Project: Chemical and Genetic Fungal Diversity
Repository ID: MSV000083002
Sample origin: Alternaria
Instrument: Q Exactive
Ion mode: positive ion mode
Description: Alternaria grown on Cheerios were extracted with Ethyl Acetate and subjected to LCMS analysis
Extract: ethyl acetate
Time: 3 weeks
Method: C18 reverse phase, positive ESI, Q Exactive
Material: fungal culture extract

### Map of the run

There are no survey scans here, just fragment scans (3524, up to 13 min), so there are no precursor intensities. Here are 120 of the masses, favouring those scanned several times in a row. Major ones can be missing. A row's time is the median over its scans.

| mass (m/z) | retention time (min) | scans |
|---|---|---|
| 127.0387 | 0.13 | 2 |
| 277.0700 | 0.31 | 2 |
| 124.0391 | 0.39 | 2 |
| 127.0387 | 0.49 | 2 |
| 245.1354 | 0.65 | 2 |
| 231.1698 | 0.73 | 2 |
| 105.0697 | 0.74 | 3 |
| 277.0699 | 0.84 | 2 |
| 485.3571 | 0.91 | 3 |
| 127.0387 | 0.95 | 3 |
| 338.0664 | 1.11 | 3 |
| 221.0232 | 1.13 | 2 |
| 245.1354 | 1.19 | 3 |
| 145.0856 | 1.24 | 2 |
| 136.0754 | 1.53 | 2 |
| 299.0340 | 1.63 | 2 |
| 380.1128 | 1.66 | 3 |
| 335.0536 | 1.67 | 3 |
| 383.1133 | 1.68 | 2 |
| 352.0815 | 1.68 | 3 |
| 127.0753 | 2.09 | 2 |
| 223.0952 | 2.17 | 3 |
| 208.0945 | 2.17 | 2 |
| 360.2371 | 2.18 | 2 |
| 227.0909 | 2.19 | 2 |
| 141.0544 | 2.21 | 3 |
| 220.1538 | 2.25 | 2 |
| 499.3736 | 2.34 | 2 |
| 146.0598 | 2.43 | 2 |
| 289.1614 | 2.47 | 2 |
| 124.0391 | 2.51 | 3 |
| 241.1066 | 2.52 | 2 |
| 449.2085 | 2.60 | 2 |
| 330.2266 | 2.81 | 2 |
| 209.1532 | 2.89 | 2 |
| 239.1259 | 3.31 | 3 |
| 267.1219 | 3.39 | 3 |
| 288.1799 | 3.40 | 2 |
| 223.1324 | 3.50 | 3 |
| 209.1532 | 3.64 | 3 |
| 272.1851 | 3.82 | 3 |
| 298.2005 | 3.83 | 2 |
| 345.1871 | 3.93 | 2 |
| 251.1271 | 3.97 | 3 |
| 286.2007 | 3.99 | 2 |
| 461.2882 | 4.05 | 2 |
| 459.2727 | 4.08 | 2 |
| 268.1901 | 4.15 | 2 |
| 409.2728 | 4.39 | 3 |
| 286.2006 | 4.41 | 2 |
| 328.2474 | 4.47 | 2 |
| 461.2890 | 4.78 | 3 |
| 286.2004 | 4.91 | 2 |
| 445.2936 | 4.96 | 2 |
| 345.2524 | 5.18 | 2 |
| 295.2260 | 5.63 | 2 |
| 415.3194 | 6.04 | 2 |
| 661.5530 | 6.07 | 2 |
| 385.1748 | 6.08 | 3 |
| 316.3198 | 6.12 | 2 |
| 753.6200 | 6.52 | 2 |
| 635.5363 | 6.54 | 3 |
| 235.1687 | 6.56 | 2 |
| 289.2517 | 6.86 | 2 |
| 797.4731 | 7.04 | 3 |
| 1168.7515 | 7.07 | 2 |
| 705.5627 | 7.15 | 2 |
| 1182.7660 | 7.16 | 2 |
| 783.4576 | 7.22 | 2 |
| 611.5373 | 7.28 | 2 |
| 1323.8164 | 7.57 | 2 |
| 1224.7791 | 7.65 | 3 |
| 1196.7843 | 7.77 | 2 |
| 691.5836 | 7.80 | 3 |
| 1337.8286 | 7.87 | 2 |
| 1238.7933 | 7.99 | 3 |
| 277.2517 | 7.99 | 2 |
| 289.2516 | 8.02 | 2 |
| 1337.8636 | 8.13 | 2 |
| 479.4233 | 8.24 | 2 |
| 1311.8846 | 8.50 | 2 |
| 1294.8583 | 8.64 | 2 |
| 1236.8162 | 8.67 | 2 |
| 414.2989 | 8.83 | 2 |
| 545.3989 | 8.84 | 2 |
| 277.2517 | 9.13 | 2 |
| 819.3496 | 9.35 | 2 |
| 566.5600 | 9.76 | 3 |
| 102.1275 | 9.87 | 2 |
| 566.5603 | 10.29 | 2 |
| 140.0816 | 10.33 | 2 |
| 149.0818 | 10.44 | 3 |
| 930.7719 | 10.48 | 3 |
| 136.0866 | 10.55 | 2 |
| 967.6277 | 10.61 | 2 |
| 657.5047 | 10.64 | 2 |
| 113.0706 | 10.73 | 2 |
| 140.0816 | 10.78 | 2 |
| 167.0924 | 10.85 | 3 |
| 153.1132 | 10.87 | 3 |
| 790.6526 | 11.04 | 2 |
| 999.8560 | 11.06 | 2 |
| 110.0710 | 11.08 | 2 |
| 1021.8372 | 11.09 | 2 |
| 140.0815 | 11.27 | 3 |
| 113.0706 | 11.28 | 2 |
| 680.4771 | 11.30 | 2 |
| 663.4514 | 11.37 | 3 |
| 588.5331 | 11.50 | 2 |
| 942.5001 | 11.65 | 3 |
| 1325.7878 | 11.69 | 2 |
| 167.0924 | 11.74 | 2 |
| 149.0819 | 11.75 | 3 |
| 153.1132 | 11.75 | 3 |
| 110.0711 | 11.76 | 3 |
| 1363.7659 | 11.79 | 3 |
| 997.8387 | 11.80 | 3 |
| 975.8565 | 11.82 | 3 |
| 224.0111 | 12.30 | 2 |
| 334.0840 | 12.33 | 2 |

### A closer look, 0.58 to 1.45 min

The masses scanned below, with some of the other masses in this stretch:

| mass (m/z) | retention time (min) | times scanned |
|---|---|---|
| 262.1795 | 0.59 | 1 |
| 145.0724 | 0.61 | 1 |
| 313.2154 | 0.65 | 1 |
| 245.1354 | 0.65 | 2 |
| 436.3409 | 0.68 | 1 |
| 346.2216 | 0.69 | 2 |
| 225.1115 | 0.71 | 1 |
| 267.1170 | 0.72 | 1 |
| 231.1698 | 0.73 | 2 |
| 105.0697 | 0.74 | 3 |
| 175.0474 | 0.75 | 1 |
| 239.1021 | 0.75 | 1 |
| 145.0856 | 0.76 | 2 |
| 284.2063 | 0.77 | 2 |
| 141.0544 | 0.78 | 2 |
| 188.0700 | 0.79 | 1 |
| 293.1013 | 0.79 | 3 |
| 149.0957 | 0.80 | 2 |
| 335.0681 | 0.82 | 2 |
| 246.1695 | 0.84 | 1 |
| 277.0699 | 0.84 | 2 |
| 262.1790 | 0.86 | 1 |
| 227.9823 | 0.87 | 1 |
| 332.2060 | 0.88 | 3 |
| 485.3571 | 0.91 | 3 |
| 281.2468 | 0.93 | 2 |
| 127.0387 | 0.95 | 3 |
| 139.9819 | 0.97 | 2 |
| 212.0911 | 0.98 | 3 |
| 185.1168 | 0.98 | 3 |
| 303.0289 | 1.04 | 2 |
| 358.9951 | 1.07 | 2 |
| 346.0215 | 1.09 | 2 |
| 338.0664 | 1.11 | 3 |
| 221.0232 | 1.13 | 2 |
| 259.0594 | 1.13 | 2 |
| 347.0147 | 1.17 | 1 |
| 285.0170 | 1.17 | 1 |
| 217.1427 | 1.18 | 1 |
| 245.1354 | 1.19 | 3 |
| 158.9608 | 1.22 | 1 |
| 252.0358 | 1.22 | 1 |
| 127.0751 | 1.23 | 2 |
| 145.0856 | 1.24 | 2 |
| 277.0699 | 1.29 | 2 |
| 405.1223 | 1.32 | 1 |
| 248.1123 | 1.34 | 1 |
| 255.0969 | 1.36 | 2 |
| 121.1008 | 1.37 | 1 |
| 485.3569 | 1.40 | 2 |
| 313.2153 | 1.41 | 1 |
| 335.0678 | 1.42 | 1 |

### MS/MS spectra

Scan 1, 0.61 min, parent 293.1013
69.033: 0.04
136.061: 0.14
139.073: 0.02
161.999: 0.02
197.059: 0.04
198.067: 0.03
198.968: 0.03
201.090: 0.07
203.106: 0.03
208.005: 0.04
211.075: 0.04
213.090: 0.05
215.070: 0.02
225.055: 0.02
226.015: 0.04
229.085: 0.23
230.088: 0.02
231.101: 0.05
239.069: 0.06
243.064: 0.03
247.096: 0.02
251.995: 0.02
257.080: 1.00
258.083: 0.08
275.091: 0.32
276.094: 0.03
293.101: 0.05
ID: Formula C15H16O6, ion [M+H]+. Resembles Altenuene (COc1cc(O)c2c(c1)C1=CC(O)C(O)CC1(C)OC2=O) but not peak for peak; possibly an isomer.
Annotated peaks:
69.033 = C4H5O+
197.059 = C13H9O2+
201.090 = C13H13O2+ loss of C2H4O4
203.106 = C13H15O2+ loss of C2H2O4
211.075 = C14H11O2+
213.090 = C14H13O2+ loss of CH4O4
215.070 = C13H11O3+ loss of C2H6O3
225.055 = C14H9O3+
229.085 = C14H13O3+ loss of CH2O2 + H2O
231.101 = C14H15O3+ loss of CH2O3
239.069 = C15H11O3+ loss of 3 H2O
257.080 = C15H13O4+ loss of 2 H2O
275.091 = C15H15O5+ loss of H2O
293.101 = C15H17O6+ precursor

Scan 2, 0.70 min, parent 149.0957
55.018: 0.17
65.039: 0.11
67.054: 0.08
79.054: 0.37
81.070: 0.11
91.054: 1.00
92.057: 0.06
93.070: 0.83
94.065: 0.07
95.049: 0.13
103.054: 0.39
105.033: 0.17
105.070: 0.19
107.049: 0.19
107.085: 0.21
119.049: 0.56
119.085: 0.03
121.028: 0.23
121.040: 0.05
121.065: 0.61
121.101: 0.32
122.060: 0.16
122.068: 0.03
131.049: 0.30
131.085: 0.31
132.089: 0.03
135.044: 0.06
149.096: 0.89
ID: The ion is C10H13O+.
Annotated peaks:
55.018 = C3H3O+ loss of C7H10
65.039 = C5H5+ loss of C5H8O
67.054 = C5H7+ loss of C5H6O
79.054 = C6H7+ loss of C4H6O
81.070 = C6H9+ loss of C4H4O
91.054 = C7H7+ loss of C3H6O
93.070 = C7H9+ loss of C3H4O
95.049 = C6H7O+ loss of C4H6
103.054 = C8H7+ loss of C2H6O
105.033 = C7H5O+ loss of C3H8
105.070 = C8H9+ loss of C2H4O
107.049 = C7H7O+ loss of C3H6
107.085 = C8H11+ loss of C2H2O
119.049 = C8H7O+ loss of C2H6
121.065 = C8H9O+ loss of C2H4
131.085 = C10H11+ loss of H2O
149.096 = C10H13O+ precursor

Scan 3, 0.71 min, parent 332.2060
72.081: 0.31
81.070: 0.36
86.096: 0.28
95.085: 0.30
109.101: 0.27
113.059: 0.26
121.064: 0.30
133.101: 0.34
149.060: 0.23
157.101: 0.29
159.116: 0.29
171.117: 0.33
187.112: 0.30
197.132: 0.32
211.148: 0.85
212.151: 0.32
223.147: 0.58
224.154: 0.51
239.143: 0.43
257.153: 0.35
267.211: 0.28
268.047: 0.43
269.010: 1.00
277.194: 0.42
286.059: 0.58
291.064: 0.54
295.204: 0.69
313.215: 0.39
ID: Tentative composition C16H30NO6+. A better scan would help confirm this.

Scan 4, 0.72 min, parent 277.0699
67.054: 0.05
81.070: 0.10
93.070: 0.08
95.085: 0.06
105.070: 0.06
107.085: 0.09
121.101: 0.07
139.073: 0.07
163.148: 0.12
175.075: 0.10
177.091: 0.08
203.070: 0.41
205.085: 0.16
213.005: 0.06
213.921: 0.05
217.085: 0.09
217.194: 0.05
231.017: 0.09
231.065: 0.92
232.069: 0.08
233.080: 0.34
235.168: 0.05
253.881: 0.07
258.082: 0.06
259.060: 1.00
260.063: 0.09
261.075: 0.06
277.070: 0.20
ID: Likely formula C14H12O6 ([M+H]+, ion C14H13O6+).
Annotated peaks:
67.054 = C5H7+
81.070 = C6H9+
93.070 = C7H9+
105.070 = C8H9+
175.075 = C11H11O2+
177.091 = C11H13O2+ loss of C3O4
203.070 = C12H11O3+ loss of C2H2O3
205.085 = C12H13O3+ loss of C2O3
231.065 = C13H11O4+ loss of CH2O2
233.080 = C13H13O4+ loss of CO2
259.060 = C14H11O5+ loss of H2O
277.070 = C14H13O6+ precursor

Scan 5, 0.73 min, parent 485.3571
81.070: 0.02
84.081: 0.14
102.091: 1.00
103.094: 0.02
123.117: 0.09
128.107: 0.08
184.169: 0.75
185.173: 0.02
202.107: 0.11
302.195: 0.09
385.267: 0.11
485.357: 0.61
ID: Likely formula C26H48N2O6 ([M+H]+, ion C26H49N2O6+).
Annotated peaks:
84.081 = C5H10N+
102.091 = C5H12NO+
128.107 = C7H14NO+
184.169 = C11H22NO+
202.107 = C9H16NO4+
302.195 = C15H28NO5+
485.357 = C26H49N2O6+ precursor
Ranked candidates for C26H48N2O6 [M+H]+:
CC1(C)CC(OC(=O)CCC(=O)OC2CC(C)(C)N(CCO)C(C)(C)C2)CC(C)(C)N1CCO (0.49)
CCON1C(C)(C)CC(OC(=O)CCC(=O)OC2CC(C)(C)N(OCC)C(C)(C)C2)CC1(C)C (0.05)
something else (0.46)

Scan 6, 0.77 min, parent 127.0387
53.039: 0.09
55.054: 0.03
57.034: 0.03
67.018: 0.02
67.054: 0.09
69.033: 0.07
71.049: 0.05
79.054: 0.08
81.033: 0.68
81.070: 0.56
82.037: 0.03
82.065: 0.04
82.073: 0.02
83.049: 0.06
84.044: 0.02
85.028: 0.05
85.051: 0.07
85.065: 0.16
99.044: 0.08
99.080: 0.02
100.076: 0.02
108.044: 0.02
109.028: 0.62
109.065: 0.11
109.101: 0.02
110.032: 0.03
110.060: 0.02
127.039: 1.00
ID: The ion is C6H7O3+.
Annotated peaks:
53.039 = C4H5+ loss of C2H2O3
55.054 = C4H7+ loss of C2O3
57.034 = C3H5O+ loss of C3H2O2
69.033 = C4H5O+ loss of C2H2O2
71.049 = C4H7O+ loss of C2O2
81.033 = C5H5O+ loss of CH2O2
83.049 = C5H7O+ loss of CO2
85.028 = C4H5O2+ loss of C2H2O
99.044 = C5H7O2+ loss of CO
109.028 = C6H5O2+ loss of H2O
127.039 = C6H7O3+ precursor

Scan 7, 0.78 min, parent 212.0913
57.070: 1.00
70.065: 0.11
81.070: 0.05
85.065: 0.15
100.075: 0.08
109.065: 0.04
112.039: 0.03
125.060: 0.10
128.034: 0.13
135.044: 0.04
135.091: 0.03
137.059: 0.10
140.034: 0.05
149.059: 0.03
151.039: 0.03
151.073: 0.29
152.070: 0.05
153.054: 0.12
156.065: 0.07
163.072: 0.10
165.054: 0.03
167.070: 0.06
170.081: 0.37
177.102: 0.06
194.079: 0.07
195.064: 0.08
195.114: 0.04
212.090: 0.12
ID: The ion is C10H14NO4+.
Annotated peaks:
57.070 = C4H9+
70.065 = C4H8N+
81.070 = C6H9+
85.065 = C5H9O+
100.075 = C5H10NO+
109.065 = C7H9O+
125.060 = C7H9O2+ loss of C3H5NO2
128.034 = C5H6NO3+ loss of C5H8O
137.059 = C8H9O2+ loss of C2H5NO2
140.034 = C6H6NO3+ loss of C4H8O
152.070 = C8H10NO2+ loss of C2H4O2
153.054 = C8H9O3+ loss of C2H5NO
156.065 = C7H10NO3+ loss of C3H4O
167.070 = C9H11O3+ loss of CH3NO
170.081 = C8H12NO3+ loss of C2H2O
195.064 = C10H11O4+ loss of NH3
212.090 = C10H14NO4+ precursor

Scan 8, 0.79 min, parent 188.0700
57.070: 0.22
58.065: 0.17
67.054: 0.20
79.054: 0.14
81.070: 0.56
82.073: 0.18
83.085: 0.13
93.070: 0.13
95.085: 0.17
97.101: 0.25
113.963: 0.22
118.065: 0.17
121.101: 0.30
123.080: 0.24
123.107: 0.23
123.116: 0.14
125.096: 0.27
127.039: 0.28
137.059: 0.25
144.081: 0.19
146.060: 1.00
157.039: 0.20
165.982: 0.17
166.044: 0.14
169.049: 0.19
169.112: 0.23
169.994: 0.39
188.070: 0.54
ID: Tentative composition C11H10NO2+. Much of the strong signal is not assigned to this ion.

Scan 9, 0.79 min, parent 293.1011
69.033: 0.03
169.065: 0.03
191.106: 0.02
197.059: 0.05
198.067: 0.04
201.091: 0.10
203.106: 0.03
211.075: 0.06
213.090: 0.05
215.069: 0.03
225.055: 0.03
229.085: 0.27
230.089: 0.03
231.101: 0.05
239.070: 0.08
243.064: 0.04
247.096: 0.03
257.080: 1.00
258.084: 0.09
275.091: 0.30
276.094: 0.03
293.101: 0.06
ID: [M+H]+, C15H16O6, O(C)c1cc(O)c2c(c1)C1=CC(O)C(O)CC1(C)OC2=O, Altenuene [level 2].
Annotated peaks:
69.033 = C4H5O+
169.065 = C12H9O+
191.106 = C12H15O2+
197.059 = C13H9O2+
201.091 = C13H13O2+ loss of C2H4O4
203.106 = C13H15O2+ loss of C2H2O4
211.075 = C14H11O2+
213.090 = C14H13O2+ loss of CH4O4
215.069 = C13H11O3+ loss of C2H6O3
225.055 = C14H9O3+
229.085 = C14H13O3+ loss of CH2O2 + H2O
231.101 = C14H15O3+ loss of CH2O3
239.070 = C15H11O3+ loss of 3 H2O
257.080 = C15H13O4+ loss of 2 H2O
275.091 = C15H15O5+ loss of H2O
293.101 = C15H17O6+ precursor

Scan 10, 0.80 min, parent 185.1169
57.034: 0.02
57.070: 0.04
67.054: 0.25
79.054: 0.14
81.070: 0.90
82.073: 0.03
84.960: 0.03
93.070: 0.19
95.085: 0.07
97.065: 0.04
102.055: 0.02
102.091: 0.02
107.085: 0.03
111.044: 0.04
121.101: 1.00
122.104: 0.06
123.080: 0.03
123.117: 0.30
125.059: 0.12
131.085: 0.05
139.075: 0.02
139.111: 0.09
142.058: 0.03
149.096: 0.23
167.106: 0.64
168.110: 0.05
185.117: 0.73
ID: Likely formula C10H16O3 ([M+H]+, ion C10H17O3+).
Annotated peaks:
67.054 = C5H7+
79.054 = C6H7+
81.070 = C6H9+
93.070 = C7H9+ loss of C3H8O3
95.085 = C7H11+ loss of C3H6O3
111.044 = C6H7O2+ loss of C4H10O
125.059 = C7H9O2+ loss of C3H8O
131.085 = C10H11+ loss of 3 H2O
139.111 = C9H15O+ loss of CH2O2
149.096 = C10H13O+ loss of 2 H2O
167.106 = C10H15O2+ loss of H2O
185.117 = C10H17O3+ precursor

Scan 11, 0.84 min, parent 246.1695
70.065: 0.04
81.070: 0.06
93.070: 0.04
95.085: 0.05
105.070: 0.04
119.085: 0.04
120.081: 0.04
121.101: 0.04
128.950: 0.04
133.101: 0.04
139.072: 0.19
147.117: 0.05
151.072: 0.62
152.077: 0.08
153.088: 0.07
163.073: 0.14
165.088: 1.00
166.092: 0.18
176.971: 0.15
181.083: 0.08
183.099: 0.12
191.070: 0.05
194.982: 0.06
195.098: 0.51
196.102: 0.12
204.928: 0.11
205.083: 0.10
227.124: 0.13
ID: The ion is C12H24NO4+. A better scan would help confirm this. Much of the strong signal is not assigned to this ion.

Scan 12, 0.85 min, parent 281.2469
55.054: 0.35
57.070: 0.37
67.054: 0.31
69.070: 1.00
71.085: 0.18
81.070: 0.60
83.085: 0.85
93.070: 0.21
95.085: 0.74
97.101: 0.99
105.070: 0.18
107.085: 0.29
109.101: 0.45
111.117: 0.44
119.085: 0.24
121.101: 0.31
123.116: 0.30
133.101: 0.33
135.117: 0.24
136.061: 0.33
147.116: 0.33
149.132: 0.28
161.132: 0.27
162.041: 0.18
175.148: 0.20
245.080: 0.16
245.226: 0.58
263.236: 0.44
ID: The ion is C18H33O2+.
Annotated peaks:
55.054 = C4H7+
57.070 = C4H9+
67.054 = C5H7+
69.070 = C5H9+
71.085 = C5H11+
81.070 = C6H9+
83.085 = C6H11+
93.070 = C7H9+
95.085 = C7H11+
97.101 = C7H13+
105.070 = C8H9+
107.085 = C8H11+
109.101 = C8H13+
111.117 = C8H15+
119.085 = C9H11+
133.101 = C10H13+
135.117 = C10H15+
147.116 = C11H15+
149.132 = C11H17+
245.226 = C18H29+ loss of 2 H2O
263.236 = C18H31O+ loss of H2O

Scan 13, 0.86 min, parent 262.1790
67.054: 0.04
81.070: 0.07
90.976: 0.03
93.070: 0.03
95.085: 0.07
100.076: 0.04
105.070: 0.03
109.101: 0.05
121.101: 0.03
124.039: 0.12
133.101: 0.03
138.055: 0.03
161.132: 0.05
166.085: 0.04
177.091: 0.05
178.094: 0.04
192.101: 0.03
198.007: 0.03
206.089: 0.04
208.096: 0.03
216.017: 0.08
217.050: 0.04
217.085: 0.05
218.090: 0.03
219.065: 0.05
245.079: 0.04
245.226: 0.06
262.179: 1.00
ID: Likely formula C16H23NO2 ([M+H]+, ion C16H24NO2+). A better scan would help confirm this.
Annotated peaks:
67.054 = C5H7+
81.070 = C6H9+
93.070 = C7H9+
95.085 = C7H11+
100.076 = C5H10NO+
105.070 = C8H9+
109.101 = C8H13+
124.039 = C6H6NO2+
133.101 = C10H13+
138.055 = C7H8NO2+
161.132 = C12H17+
166.085 = C9H12NO2+ loss of C7H12
177.091 = C11H13O2+ loss of C5H11N
192.101 = C11H14NO2+ loss of C5H10
262.179 = C16H24NO2+ precursor
Ranked candidates for C16H23NO2 [M+H]+:
deoxy-PF1140, CC1CC(C)C2c3c(ccnc3O)OC(C)C2(C)C1 (0.07)
C=CC1(C)CC(C)CC(C)C1c1c(O)cc[nH]c1=O (0.06)
CCC1CC(CC)C2C3CC(c4c(O)[nH]c(O)c43)C12 (0.03)
something else (0.84)

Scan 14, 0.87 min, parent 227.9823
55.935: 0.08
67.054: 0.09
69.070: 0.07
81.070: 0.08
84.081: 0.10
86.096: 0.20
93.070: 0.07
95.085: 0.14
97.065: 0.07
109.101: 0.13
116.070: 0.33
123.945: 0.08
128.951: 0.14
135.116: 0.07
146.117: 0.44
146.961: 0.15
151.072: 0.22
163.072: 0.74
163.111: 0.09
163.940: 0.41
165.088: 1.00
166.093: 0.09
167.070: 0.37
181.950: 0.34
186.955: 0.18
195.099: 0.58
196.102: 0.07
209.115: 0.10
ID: Probably not a sample metabolite as such: iron adduct ion, FeC6H8N2O4+.

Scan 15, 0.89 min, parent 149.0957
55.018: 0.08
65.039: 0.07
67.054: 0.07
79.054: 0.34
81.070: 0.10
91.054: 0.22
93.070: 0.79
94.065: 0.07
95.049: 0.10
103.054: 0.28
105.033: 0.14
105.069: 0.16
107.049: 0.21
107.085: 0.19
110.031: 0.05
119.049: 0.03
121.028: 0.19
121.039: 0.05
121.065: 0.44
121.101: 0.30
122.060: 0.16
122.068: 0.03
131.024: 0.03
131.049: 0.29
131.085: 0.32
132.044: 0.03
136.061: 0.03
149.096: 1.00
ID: The ion is C10H13O+.
Annotated peaks:
55.018 = C3H3O+ loss of C7H10
65.039 = C5H5+ loss of C5H8O
67.054 = C5H7+ loss of C5H6O
79.054 = C6H7+ loss of C4H6O
81.070 = C6H9+ loss of C4H4O
91.054 = C7H7+ loss of C3H6O
93.070 = C7H9+ loss of C3H4O
95.049 = C6H7O+ loss of C4H6
103.054 = C8H7+ loss of C2H6O
105.033 = C7H5O+ loss of C3H8
105.069 = C8H9+ loss of C2H4O
107.049 = C7H7O+ loss of C3H6
107.085 = C8H11+ loss of C2H2O
121.065 = C8H9O+ loss of C2H4
131.085 = C10H11+ loss of H2O
149.096 = C10H13O+ precursor

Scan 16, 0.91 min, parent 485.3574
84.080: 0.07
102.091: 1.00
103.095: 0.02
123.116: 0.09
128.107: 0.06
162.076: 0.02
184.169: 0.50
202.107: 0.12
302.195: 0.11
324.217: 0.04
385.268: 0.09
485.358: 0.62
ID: Likely formula C26H48N2O6 ([M+H]+, ion C26H49N2O6+). Likely class: Piperidines.
Annotated peaks:
84.080 = C5H10N+
102.091 = C5H12NO+
128.107 = C7H14NO+
184.169 = C11H22NO+
202.107 = C9H16NO4+
302.195 = C15H28NO5+
385.268 = C20H37N2O5+
485.358 = C26H49N2O6+ precursor
Ranked candidates for C26H48N2O6 [M+H]+:
CC1(C)CC(OC(=O)CCC(=O)OC2CC(C)(C)N(CCO)C(C)(C)C2)CC(C)(C)N1CCO (0.49)
CCON1C(C)(C)CC(OC(=O)CCC(=O)OC2CC(C)(C)N(OCC)C(C)(C)C2)CC1(C)C (0.05)
something else (0.46)

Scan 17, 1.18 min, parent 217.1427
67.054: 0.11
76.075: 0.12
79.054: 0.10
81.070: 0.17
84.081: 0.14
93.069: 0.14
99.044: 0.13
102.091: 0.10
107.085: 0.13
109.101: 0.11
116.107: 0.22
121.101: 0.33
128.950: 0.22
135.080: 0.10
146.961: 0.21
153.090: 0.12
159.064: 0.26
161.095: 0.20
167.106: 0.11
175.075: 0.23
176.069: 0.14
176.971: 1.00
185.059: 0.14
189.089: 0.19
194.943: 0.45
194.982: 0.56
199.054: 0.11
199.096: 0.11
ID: Low-mass fragments fit 109.101 C8H13+, 99.044 C5H7O2+, 84.081 C5H10N+, 81.070 C6H9+, 67.054 C5H7+. No formula scored well. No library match.

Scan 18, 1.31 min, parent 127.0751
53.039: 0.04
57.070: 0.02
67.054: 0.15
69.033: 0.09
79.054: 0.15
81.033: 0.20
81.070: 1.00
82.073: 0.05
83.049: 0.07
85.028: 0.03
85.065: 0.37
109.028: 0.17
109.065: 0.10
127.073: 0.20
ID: The ion is C7H11O2+.
Annotated peaks:
67.054 = C5H7+ loss of C2H4O2
69.033 = C4H5O+ loss of C3H6O
79.054 = C6H7+ loss of CH4O2
81.033 = C5H5O+ loss of C2H6O
81.070 = C6H9+ loss of CH2O2
83.049 = C5H7O+ loss of C2H4O
85.065 = C5H9O+ loss of C2H2O
109.065 = C7H9O+ loss of H2O

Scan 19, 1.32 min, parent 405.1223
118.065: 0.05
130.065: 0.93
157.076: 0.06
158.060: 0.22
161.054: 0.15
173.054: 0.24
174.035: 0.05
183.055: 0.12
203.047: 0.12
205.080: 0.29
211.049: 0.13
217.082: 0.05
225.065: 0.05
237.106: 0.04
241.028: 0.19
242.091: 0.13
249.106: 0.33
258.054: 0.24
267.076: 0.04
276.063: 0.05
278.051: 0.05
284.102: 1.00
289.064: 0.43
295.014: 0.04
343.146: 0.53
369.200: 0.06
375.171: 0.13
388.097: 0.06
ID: Likely formula C18H20N4O5S ([M+H]+, ion C18H21N4O5S+).
Annotated peaks:
118.065 = C8H8N+
130.065 = C9H8N+
157.076 = C10H9N2+
158.060 = C10H8NO+
161.054 = C5H9N2O4+
173.054 = C6H9N2O4+
205.080 = C7H13N2O5+
217.082 = C8H13N2O5+
237.106 = C12H17N2OS+
242.091 = C13H12N3O2+
284.102 = C15H14N3O3+
289.064 = C14H13N2O3S+

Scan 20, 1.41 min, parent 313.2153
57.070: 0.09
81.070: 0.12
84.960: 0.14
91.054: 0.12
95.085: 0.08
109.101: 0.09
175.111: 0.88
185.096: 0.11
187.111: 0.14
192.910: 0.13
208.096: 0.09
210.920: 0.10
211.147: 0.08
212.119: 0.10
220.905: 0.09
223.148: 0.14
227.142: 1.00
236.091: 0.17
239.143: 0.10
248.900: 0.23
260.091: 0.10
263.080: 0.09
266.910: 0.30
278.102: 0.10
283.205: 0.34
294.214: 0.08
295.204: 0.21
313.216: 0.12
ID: Tentative composition C21H29O2+.
Annotated peaks:
57.070 = C4H9+
81.070 = C6H9+
91.054 = C7H7+
95.085 = C7H11+
109.101 = C8H13+
175.111 = C12H15O+
185.096 = C13H13O+
187.111 = C13H15O+
211.147 = C16H19+
212.119 = C15H16O+•
223.148 = C17H19+ loss of C4H10O2
227.142 = C16H19O+ loss of C5H10O
239.143 = C17H19O+ loss of C4H10O
283.205 = C20H27O+ loss of CH2O
313.216 = C21H29O2+ precursor

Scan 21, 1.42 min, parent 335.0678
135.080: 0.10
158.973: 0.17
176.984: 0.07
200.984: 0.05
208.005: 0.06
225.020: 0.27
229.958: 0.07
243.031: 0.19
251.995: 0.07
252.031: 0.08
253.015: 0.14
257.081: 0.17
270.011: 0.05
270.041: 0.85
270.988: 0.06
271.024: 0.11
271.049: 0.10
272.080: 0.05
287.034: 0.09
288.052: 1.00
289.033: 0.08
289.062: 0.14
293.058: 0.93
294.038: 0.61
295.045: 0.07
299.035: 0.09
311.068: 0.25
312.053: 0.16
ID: Losses from the precursor: C2H2O to 293.058, CH2O2 to 289.062. No formula scored well. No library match.

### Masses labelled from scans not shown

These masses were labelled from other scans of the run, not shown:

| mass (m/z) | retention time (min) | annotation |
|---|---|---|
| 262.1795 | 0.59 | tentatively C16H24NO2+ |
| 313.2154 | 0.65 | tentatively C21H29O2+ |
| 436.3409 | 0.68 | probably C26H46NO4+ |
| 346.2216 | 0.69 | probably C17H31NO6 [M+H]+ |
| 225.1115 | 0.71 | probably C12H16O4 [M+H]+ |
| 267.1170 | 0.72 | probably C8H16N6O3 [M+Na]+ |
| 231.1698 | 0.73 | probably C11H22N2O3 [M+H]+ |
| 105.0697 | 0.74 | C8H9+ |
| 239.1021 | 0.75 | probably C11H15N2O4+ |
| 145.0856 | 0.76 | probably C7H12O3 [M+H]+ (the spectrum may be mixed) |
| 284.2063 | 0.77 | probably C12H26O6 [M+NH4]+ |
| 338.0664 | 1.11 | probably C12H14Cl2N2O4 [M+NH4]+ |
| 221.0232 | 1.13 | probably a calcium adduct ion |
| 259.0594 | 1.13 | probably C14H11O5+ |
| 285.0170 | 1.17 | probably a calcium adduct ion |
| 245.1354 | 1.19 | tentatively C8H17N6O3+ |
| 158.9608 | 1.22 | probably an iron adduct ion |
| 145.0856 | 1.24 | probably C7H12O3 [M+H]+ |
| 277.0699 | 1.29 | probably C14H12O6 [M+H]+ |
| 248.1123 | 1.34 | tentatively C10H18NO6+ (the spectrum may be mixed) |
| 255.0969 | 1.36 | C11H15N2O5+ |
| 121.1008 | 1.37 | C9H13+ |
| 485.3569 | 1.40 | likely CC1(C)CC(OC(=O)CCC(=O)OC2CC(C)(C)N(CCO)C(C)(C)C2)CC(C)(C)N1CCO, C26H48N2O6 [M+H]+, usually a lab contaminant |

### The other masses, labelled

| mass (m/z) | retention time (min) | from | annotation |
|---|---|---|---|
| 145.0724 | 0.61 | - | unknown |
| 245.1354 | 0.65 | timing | probably [M+H]+ of the molecule that gives 267.1170 (C8H16N6O3) |
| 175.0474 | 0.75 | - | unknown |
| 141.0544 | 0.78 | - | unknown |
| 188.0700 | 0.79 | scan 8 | tentatively C11H10NO2+ (the spectrum may be mixed) |
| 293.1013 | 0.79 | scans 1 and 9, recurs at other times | putatively Altenuene, C15H16O6 [M+H]+ (perhaps background, or a peak's tail) |
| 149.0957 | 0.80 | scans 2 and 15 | C10H13O+ |
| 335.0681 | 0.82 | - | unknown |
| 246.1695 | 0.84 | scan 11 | probably C12H24NO4+ (the spectrum may be mixed) |
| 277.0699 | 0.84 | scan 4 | probably C14H12O6 [M+H]+ |
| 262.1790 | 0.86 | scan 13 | probably C16H23NO2 [M+H]+ |
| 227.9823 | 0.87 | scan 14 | probably an iron adduct ion |
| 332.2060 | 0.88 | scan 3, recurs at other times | tentatively C16H30NO6+ (perhaps background, or a peak's tail) |
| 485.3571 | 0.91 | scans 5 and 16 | probably C26H48N2O6 [M+H]+ |
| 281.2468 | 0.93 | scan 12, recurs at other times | C18H33O2+ (perhaps background, or a peak's tail) |
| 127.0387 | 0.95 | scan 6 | C6H7O3+ |
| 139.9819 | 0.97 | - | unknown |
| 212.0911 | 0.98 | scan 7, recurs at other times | C10H14NO4+ (perhaps background, or a peak's tail) |
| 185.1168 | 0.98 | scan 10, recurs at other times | probably C10H16O3 [M+H]+ (perhaps background, or a peak's tail) |
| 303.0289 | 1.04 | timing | probably [M+H-H2O]+ of the molecule that gives 338.0664 (C12H14Cl2N2O4) |
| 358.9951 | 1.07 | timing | probably [M+K]+ of the molecule that gives 338.0664 (C12H14Cl2N2O4) |
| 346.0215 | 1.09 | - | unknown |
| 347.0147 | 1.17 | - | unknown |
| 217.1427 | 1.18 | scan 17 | unknown |
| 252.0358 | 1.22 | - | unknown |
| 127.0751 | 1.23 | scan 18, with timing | probably [M+H-H2O]+ of the molecule that gives 145.0856 (C7H12O3) |
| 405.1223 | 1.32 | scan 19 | probably C18H20N4O5S [M+H]+ |
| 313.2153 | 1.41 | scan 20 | tentatively C21H29O2+ |
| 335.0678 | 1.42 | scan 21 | unknown |

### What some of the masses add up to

- At 0.72 min, 2 masses probably come from one molecule, C8H16N6O3: 267.1170 [M+Na]+ and 245.1354 [M+H]+.
- At 1.11 min, 3 masses probably come from one molecule, C12H14Cl2N2O4: 338.0664 [M+NH4]+, 358.9951 [M+K]+ and 303.0289 [M+H-H2O]+.
- At 1.24 min, 2 masses probably come from one molecule, C7H12O3: 145.0856 [M+H]+ and 127.0751 [M+H-H2O]+.